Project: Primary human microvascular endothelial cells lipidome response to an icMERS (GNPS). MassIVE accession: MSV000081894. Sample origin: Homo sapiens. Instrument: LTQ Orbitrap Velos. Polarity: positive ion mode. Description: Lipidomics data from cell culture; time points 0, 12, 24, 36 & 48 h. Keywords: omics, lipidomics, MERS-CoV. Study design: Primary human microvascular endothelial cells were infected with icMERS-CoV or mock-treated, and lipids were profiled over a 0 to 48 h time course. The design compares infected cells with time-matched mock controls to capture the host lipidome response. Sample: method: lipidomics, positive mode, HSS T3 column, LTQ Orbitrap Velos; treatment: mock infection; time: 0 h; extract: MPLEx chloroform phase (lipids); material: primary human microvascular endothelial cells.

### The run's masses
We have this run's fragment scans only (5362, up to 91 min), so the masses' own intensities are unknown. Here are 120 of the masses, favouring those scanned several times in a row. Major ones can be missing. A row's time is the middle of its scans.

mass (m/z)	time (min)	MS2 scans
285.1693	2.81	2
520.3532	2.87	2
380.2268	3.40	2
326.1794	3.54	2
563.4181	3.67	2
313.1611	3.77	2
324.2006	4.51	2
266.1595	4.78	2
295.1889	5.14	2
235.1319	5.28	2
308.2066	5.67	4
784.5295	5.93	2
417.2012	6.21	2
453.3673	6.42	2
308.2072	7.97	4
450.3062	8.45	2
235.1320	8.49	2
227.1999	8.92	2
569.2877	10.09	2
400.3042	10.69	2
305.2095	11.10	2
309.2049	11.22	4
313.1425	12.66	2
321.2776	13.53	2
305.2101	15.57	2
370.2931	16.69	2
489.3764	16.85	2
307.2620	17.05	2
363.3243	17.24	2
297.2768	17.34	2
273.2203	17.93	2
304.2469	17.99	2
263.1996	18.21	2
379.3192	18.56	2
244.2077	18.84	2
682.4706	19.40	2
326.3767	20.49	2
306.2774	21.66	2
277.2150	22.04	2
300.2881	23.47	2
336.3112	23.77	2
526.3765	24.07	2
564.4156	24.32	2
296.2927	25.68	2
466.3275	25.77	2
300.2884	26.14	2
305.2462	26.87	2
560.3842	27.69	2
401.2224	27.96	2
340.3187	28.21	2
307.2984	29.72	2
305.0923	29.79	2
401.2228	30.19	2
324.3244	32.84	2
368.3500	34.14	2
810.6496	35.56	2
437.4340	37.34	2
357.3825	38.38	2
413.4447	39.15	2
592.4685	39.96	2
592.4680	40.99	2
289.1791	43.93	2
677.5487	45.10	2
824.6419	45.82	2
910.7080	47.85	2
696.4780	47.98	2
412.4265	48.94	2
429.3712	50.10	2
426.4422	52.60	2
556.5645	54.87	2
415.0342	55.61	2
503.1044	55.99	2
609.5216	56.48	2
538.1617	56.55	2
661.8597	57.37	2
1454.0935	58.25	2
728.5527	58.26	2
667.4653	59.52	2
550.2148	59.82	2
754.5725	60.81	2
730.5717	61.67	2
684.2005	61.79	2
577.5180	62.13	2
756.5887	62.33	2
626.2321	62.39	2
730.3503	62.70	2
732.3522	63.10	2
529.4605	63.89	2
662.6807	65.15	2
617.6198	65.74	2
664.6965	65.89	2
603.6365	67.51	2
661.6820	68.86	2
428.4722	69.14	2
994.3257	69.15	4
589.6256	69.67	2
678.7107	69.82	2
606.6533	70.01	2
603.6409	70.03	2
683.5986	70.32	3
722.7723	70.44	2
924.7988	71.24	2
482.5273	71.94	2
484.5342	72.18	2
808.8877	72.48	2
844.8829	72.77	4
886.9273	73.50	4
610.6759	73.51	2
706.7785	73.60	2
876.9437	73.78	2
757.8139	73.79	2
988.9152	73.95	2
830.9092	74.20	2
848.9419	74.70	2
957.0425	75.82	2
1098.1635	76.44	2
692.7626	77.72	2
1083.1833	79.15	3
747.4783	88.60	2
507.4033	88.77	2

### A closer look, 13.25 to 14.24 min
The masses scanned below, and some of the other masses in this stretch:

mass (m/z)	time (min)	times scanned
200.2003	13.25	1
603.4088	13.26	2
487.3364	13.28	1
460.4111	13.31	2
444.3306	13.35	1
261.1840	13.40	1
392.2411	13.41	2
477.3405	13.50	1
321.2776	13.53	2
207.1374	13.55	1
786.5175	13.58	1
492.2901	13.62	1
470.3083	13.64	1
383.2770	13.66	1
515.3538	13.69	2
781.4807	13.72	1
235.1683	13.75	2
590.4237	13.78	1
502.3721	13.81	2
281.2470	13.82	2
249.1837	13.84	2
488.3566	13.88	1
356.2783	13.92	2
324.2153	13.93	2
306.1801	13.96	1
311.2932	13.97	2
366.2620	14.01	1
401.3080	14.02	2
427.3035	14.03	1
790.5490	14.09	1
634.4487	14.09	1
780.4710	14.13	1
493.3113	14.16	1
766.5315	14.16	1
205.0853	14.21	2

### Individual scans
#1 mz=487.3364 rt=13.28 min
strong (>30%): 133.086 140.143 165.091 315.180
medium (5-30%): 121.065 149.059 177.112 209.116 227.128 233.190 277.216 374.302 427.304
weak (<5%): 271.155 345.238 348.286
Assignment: Fragments with one fitting formula: 140.143 C9H18N+, 121.065 C8H9O+. Ranked ion formulas (unconfirmed): C25H47N2O7+, score 0.25. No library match.

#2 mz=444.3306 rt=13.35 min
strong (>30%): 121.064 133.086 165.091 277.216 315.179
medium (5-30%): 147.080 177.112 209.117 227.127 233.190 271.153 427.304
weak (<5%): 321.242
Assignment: Likely CC(C)(C)CC(C)(C)c1ccc(OCCOCCOCCOCCOCCO)cc1 (C24H42O6, [M+NH4]+). Class: Benzene and substituted derivatives.
Possible structures for C24H42O6 [M+NH4]+ (probability): CC(C)(C)CC(C)(C)c1ccc(OCCOCCOCCOCCOCCO)cc1 (0.71); CCCCCC(C)(C)c1ccc(OCCOCCOCCOCCOCCO)cc1 (0.04); other (0.25)
Annotated peaks: 121.064: C8H9O+; 147.080: C10H11O+; 165.091: C10H13O2+; 209.117: C12H17O3+; 227.127: C12H19O4+; 233.190: C16H25O+ (*CCOc1ccc(C(C)(C)CC(C)(C)C)cc1); 271.153: C14H23O5+; 315.179: C16H27O6+ (*c1ccc(OCCOCCOCCOCCOCCO)cc1); 427.304: C24H43O6+ (loss of NH3)

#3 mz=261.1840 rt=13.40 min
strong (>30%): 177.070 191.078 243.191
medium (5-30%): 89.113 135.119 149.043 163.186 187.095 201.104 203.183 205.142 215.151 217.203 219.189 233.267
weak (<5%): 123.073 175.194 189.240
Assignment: Ion formula C17H25O2+; adduct and structure open. This scan alone may not settle the call. Much of the strong signal is not assigned to this ion.

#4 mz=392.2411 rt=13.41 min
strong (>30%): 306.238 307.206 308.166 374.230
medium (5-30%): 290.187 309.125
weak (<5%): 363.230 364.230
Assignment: Ion formula probably C22H34NO5+. This scan alone may not settle the call.

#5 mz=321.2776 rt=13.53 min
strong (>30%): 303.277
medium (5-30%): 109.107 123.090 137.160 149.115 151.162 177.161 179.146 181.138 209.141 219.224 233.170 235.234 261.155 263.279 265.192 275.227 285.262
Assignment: Ion formula probably C21H37O2+. This scan alone may not settle the call. Much of the strong signal is not assigned to this ion.

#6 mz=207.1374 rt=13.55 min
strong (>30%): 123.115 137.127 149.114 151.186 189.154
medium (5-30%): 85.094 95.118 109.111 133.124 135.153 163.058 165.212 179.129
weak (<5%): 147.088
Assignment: Ion formula C13H19O2+; adduct and structure open. This scan alone may not settle the call. Much of the strong signal is not assigned to this ion.

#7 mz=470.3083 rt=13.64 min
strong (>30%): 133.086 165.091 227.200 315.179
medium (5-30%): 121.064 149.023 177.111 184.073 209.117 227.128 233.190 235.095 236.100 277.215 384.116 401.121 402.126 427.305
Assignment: Ranked ion formulas (unconfirmed): C25H44NO7+, score 0.31. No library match.

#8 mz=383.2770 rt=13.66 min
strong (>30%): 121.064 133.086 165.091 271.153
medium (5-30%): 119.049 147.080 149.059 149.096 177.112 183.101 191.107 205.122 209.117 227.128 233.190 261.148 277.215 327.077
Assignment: Likely Triton X-45(n=4), CC(C)(C)CC(C)(C)c1ccc(OCCOCCOCCOCCO)cc1 (C22H38O5, [M+H]+). Class: Benzene and substituted derivatives.
Possible structures for C22H38O5 [M+H]+ (probability): Triton X-45(n=4), CC(C)(C)CC(C)(C)c1ccc(OCCOCCOCCOCCO)cc1 (0.75); other (0.25)
Annotated peaks: 119.049: C8H7O+; 121.064: C8H9O+; 147.080: C10H11O+; 149.059: C9H9O2+; 149.096: C10H13O+; 165.091: C10H13O2+; 183.101: C10H15O3+; 191.107: C12H15O2+; 205.122: C13H17O2+; 209.117: C12H17O3+; 227.128: C12H19O4+; 233.190: C16H25O+ (*CCOc1ccc(C(C)(C)CC(C)(C)C)cc1); 271.153: C14H23O5+ (*c1ccc(OCCOCCOCCOCCO)cc1); 277.215: C18H29O2+ (*CCOCCOc1ccc(C(C)(C)CC(C)(C)C)cc1)

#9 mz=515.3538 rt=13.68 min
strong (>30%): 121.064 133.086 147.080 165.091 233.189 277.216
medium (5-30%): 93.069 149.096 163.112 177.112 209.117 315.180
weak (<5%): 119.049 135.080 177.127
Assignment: [M+H]+ of C28H50O8; best candidate, uncertain: CC(C)(C)CC(C)(C)c1ccc(OCCOCCOCCOCCOCCOCCOCCO)cc1. Class: Benzene and substituted derivatives.
Possible structures for C28H50O8 [M+H]+ (probability): CC(C)(C)CC(C)(C)c1ccc(OCCOCCOCCOCCOCCOCCOCCO)cc1 (0.67); CCCCCCCCc1ccc(OCCOCCOCCOCCOCCOCCOCCO)cc1 (0.03); other (0.30)
Annotated peaks: 93.069: C7H9+; 121.064: C8H9O+; 135.080: C9H11O+; 147.080: C10H11O+; 149.096: C10H13O+; 163.112: C11H15O+; 165.091: C10H13O2+; 177.127: C12H17O+; 209.117: C12H17O3+; 233.189: C16H25O+; 277.216: C18H29O2+; 315.180: C16H27O6+

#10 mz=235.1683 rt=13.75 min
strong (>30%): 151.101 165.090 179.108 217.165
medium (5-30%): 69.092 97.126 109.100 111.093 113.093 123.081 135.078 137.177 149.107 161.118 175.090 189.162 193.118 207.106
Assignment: Ion formula probably C15H23O2+. Much of the strong signal is not assigned to this ion.

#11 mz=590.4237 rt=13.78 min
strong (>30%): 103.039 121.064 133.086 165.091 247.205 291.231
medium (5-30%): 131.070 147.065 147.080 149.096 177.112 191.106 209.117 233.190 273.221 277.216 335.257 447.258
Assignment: Tentatively CCCCCCCCCc1ccc(OCCOCCOCCOCCOCCOCCOCCOCCO)cc1 or a related isomer (C31H56O9, [M+NH4]+).
Possible structures for C31H56O9 [M+NH4]+ (probability): CCCCCCCCCc1ccc(OCCOCCOCCOCCOCCOCCOCCOCCO)cc1 (0.20); CCCCCCC(C)(C)c1ccc(OCCOCCOCCOCCOCCOCCOCCOCCO)cc1 (0.11); other (0.69)
Annotated peaks: 103.039: C4H7O3+; 121.064: C8H9O+; 131.070: C6H11O3+; 147.065: C6H11O4+; 147.080: C10H11O+; 149.096: C10H13O+; 165.091: C10H13O2+; 191.106: C12H15O2+; 209.117: C12H17O3+; 233.190: C16H25O+; 247.205: C17H27O+; 273.221: C19H29O+; 277.216: C18H29O2+; 291.231: C19H31O2+; 447.258: C22H39O9+

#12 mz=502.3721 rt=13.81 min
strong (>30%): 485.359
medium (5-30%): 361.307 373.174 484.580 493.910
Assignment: Ion formula C27H52NO7+; adduct and structure open. This scan alone may not settle the call. Much of the strong signal is not assigned to this ion.

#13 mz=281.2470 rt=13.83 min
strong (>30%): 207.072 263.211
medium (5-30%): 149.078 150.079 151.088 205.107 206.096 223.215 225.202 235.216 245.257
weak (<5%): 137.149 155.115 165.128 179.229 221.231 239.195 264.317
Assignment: Ion formula C18H33O2+; adduct and structure open. This scan alone may not settle the call. Much of the strong signal is not assigned to this ion.

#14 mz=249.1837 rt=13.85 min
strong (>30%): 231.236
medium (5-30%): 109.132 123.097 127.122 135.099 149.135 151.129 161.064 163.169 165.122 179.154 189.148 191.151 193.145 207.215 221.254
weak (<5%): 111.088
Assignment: Ion formula C16H25O2+; adduct and structure open. This scan alone may not settle the call. Much of the strong signal is not assigned to this ion.

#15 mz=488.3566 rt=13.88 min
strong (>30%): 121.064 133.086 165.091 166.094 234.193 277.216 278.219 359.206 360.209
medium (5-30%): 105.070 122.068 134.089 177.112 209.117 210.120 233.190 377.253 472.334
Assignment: [M+NH4]+ of C26H46O7; best candidate, uncertain: CC(C)(C)CC(C)(C)c1ccc(OCCOCCOCCOCCOCCOCCO)cc1.

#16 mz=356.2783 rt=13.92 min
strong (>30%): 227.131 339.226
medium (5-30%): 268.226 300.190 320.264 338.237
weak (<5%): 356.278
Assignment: Ion formula C20H38NO4+; adduct and structure open. This scan alone may not settle the call. Much of the strong signal is not assigned to this ion.

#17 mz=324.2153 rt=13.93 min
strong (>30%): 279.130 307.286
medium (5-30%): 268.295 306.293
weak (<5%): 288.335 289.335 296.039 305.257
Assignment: Ion formula probably C18H30NO4+. This scan alone may not settle the call. Much of the strong signal is not assigned to this ion.

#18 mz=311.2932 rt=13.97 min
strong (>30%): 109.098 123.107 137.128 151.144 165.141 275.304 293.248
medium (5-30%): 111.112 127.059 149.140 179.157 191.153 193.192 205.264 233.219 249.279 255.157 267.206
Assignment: Ion formula probably C20H39O2+. Much of the strong signal is not assigned to this ion.

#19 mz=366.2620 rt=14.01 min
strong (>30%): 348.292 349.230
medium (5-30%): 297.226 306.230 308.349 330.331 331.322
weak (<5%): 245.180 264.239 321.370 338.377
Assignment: Ion formula probably C21H36NO4+. Much of the strong signal is not assigned to this ion.

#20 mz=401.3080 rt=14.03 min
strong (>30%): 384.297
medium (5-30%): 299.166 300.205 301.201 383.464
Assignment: Ion formula probably C22H42NO5+. The selected precursor is its M+1 isotope peak.

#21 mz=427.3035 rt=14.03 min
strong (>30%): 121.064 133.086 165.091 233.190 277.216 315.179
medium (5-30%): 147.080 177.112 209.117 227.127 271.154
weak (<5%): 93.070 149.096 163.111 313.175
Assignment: [M+H]+ of C24H42O6; best candidate, uncertain: CC(C)(C)CC(C)(C)c1ccc(OCCOCCOCCOCCOCCO)cc1. Class: Benzene and substituted derivatives.
Possible structures for C24H42O6 [M+H]+ (probability): CC(C)(C)CC(C)(C)c1ccc(OCCOCCOCCOCCOCCO)cc1 (0.69); CCCCCC(C)(C)c1ccc(OCCOCCOCCOCCOCCO)cc1 (0.04); other (0.27)
Annotated peaks: 121.064: C8H9O+; 147.080: C10H11O+; 149.096: C10H13O+; 165.091: C10H13O2+; 209.117: C12H17O3+; 227.127: C12H19O4+; 233.190: C16H25O+; 271.154: C14H23O5+; 277.216: C18H29O2+; 315.179: C16H27O6+

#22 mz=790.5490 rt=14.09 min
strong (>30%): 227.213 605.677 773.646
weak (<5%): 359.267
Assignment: Ion formula C38H80NO15+; adduct and structure open. This scan alone may not settle the call. Much of the strong signal is not assigned to this ion.

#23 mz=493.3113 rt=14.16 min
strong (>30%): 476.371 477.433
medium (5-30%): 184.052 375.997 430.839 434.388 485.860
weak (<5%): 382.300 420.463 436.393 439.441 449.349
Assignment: Ion formula C26H46NaO7+; adduct and structure open. Another ion of the same compound would help confirm this.

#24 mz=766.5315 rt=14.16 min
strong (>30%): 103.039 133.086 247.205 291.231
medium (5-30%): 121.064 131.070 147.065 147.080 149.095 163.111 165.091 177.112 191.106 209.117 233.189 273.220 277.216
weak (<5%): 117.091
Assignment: Tentatively CCCCCCCCCc1ccc(OCCOCCOCCOCCOCCOCCOCCOCCOCCOCCOCCOCCO)cc1 or a related isomer (C39H72O13, [M+NH4]+). Class: Phenol ethers.
Possible structures for C39H72O13 [M+NH4]+ (probability): CCCCCCCCCc1ccc(OCCOCCOCCOCCOCCOCCOCCOCCOCCOCCOCCOCCO)cc1 (0.36); CCC(C)CCC(CC)c1ccc(OCCOCCOCCOCCOCCOCCOCCOCCOCCOCCOCCOCCO)cc1 (0.04); CCCCCCC(C)(C)c1ccc(OCCOCCOCCOCCOCCOCCOCCOCCOCCOCCOCCOCCO)cc1 (0.03); other (0.57)
Annotated peaks: 103.039: C4H7O3+; 117.091: C6H13O2+; 121.064: C8H9O+; 131.070: C6H11O3+; 133.086: C6H13O3+; 147.065: C6H11O4+; 147.080: C10H11O+; 149.095: C10H13O+; 163.111: C11H15O+; 165.091: C10H13O2+; 177.112: C8H17O4+; 191.106: C12H15O2+; 209.117: C12H17O3+; 233.189: C16H25O+; 247.205: C17H27O+; 273.220: C19H29O+; 277.216: C18H29O2+; 291.231: C19H31O2+

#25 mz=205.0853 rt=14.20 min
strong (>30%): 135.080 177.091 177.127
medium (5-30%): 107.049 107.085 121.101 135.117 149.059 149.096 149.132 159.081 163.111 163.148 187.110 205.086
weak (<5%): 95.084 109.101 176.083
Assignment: Ion formula probably C12H13O3+.
Annotated peaks: 107.049: C7H7O+ (loss of C5H6O2); 107.085: C8H11+ (loss of C4H2O3); 121.101: C9H13+ (loss of C3O3); 135.080: C9H11O+ (loss of C3H2O2); 149.059: C9H9O2+ (loss of C3H4O); 149.096: C10H13O+ (loss of C2O2); 159.081: C11H11O+ (loss of CH2O2); 177.091: C11H13O2+ (loss of CO); 205.086: precursor

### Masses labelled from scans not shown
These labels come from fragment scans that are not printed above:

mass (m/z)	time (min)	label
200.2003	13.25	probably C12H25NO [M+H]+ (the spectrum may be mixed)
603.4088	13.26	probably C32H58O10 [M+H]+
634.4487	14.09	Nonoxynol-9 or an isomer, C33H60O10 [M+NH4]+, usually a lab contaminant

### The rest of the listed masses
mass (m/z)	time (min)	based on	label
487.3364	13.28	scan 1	not assigned
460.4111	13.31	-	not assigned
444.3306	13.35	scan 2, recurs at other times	likely CC(C)(C)CC(C)(C)c1ccc(OCCOCCOCCOCCOCCO)cc1, C24H42O6 [M+NH4]+, usually a lab contaminant (perhaps background, or a peak's tail)
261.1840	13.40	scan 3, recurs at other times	probably C17H25O2+ (the spectrum may be mixed) (perhaps background, or a peak's tail)
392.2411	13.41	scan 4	tentatively C22H34NO5+
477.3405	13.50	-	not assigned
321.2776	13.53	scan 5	tentatively C21H37O2+ (the spectrum may be mixed)
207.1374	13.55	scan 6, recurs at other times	probably C13H19O2+ (the spectrum may be mixed) (perhaps background, or a peak's tail)
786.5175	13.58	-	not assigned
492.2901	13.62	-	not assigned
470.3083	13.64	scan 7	not assigned
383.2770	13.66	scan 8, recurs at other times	likely Triton X-45(n=4), C22H38O5 [M+H]+, usually a lab contaminant (perhaps background, or a peak's tail)
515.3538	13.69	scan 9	tentatively CC(C)(C)CC(C)(C)c1ccc(OCCOCCOCCOCCOCCOCCOCCO)cc1, C28H50O8 [M+H]+, usually a lab contaminant
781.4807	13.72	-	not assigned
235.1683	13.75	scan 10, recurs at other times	tentatively C15H23O2+ (the spectrum may be mixed) (perhaps background, or a peak's tail)
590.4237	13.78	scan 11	tentatively CCCCCCCCCc1ccc(OCCOCCOCCOCCOCCOCCOCCOCCO)cc1 or an isomer, C31H56O9 [M+NH4]+, usually a lab contaminant
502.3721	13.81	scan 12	probably C27H52NO7+ (the spectrum may be mixed), in a PEG-type series, so probably a contaminant
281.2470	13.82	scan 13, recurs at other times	probably C18H33O2+ (the spectrum may be mixed) (perhaps background, or a peak's tail)
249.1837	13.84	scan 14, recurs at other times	probably C16H25O2+ (the spectrum may be mixed) (perhaps background, or a peak's tail)
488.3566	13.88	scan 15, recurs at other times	tentatively CC(C)(C)CC(C)(C)c1ccc(OCCOCCOCCOCCOCCOCCO)cc1, C26H46O7 [M+NH4]+, usually a lab contaminant (perhaps background, or a peak's tail)
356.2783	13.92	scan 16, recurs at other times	probably C20H38NO4+ (the spectrum may be mixed) (perhaps background, or a peak's tail)
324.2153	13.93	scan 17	tentatively C18H30NO4+ (the spectrum may be mixed)
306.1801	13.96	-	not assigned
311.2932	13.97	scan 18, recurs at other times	tentatively C20H39O2+ (the spectrum may be mixed) (perhaps background, or a peak's tail)
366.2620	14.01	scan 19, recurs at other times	tentatively C21H36NO4+ (the spectrum may be mixed) (perhaps background, or a peak's tail)
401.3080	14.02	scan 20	perhaps an isotope peak of C22H42NO5+
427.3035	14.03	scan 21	tentatively CC(C)(C)CC(C)(C)c1ccc(OCCOCCOCCOCCOCCO)cc1, C24H42O6 [M+H]+, usually a lab contaminant
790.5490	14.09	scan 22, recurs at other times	probably C38H80NO15+ (the spectrum may be mixed) (perhaps background, or a peak's tail)
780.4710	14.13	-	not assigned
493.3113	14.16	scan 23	probably C26H46NaO7+
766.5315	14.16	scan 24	tentatively CCCCCCCCCc1ccc(OCCOCCOCCOCCOCCOCCOCCOCCOCCOCCOCCOCCO)cc1 or an isomer, C39H72O13 [M+NH4]+, usually a lab contaminant
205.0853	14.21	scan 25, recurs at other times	tentatively C12H13O3+ (perhaps background, or a peak's tail)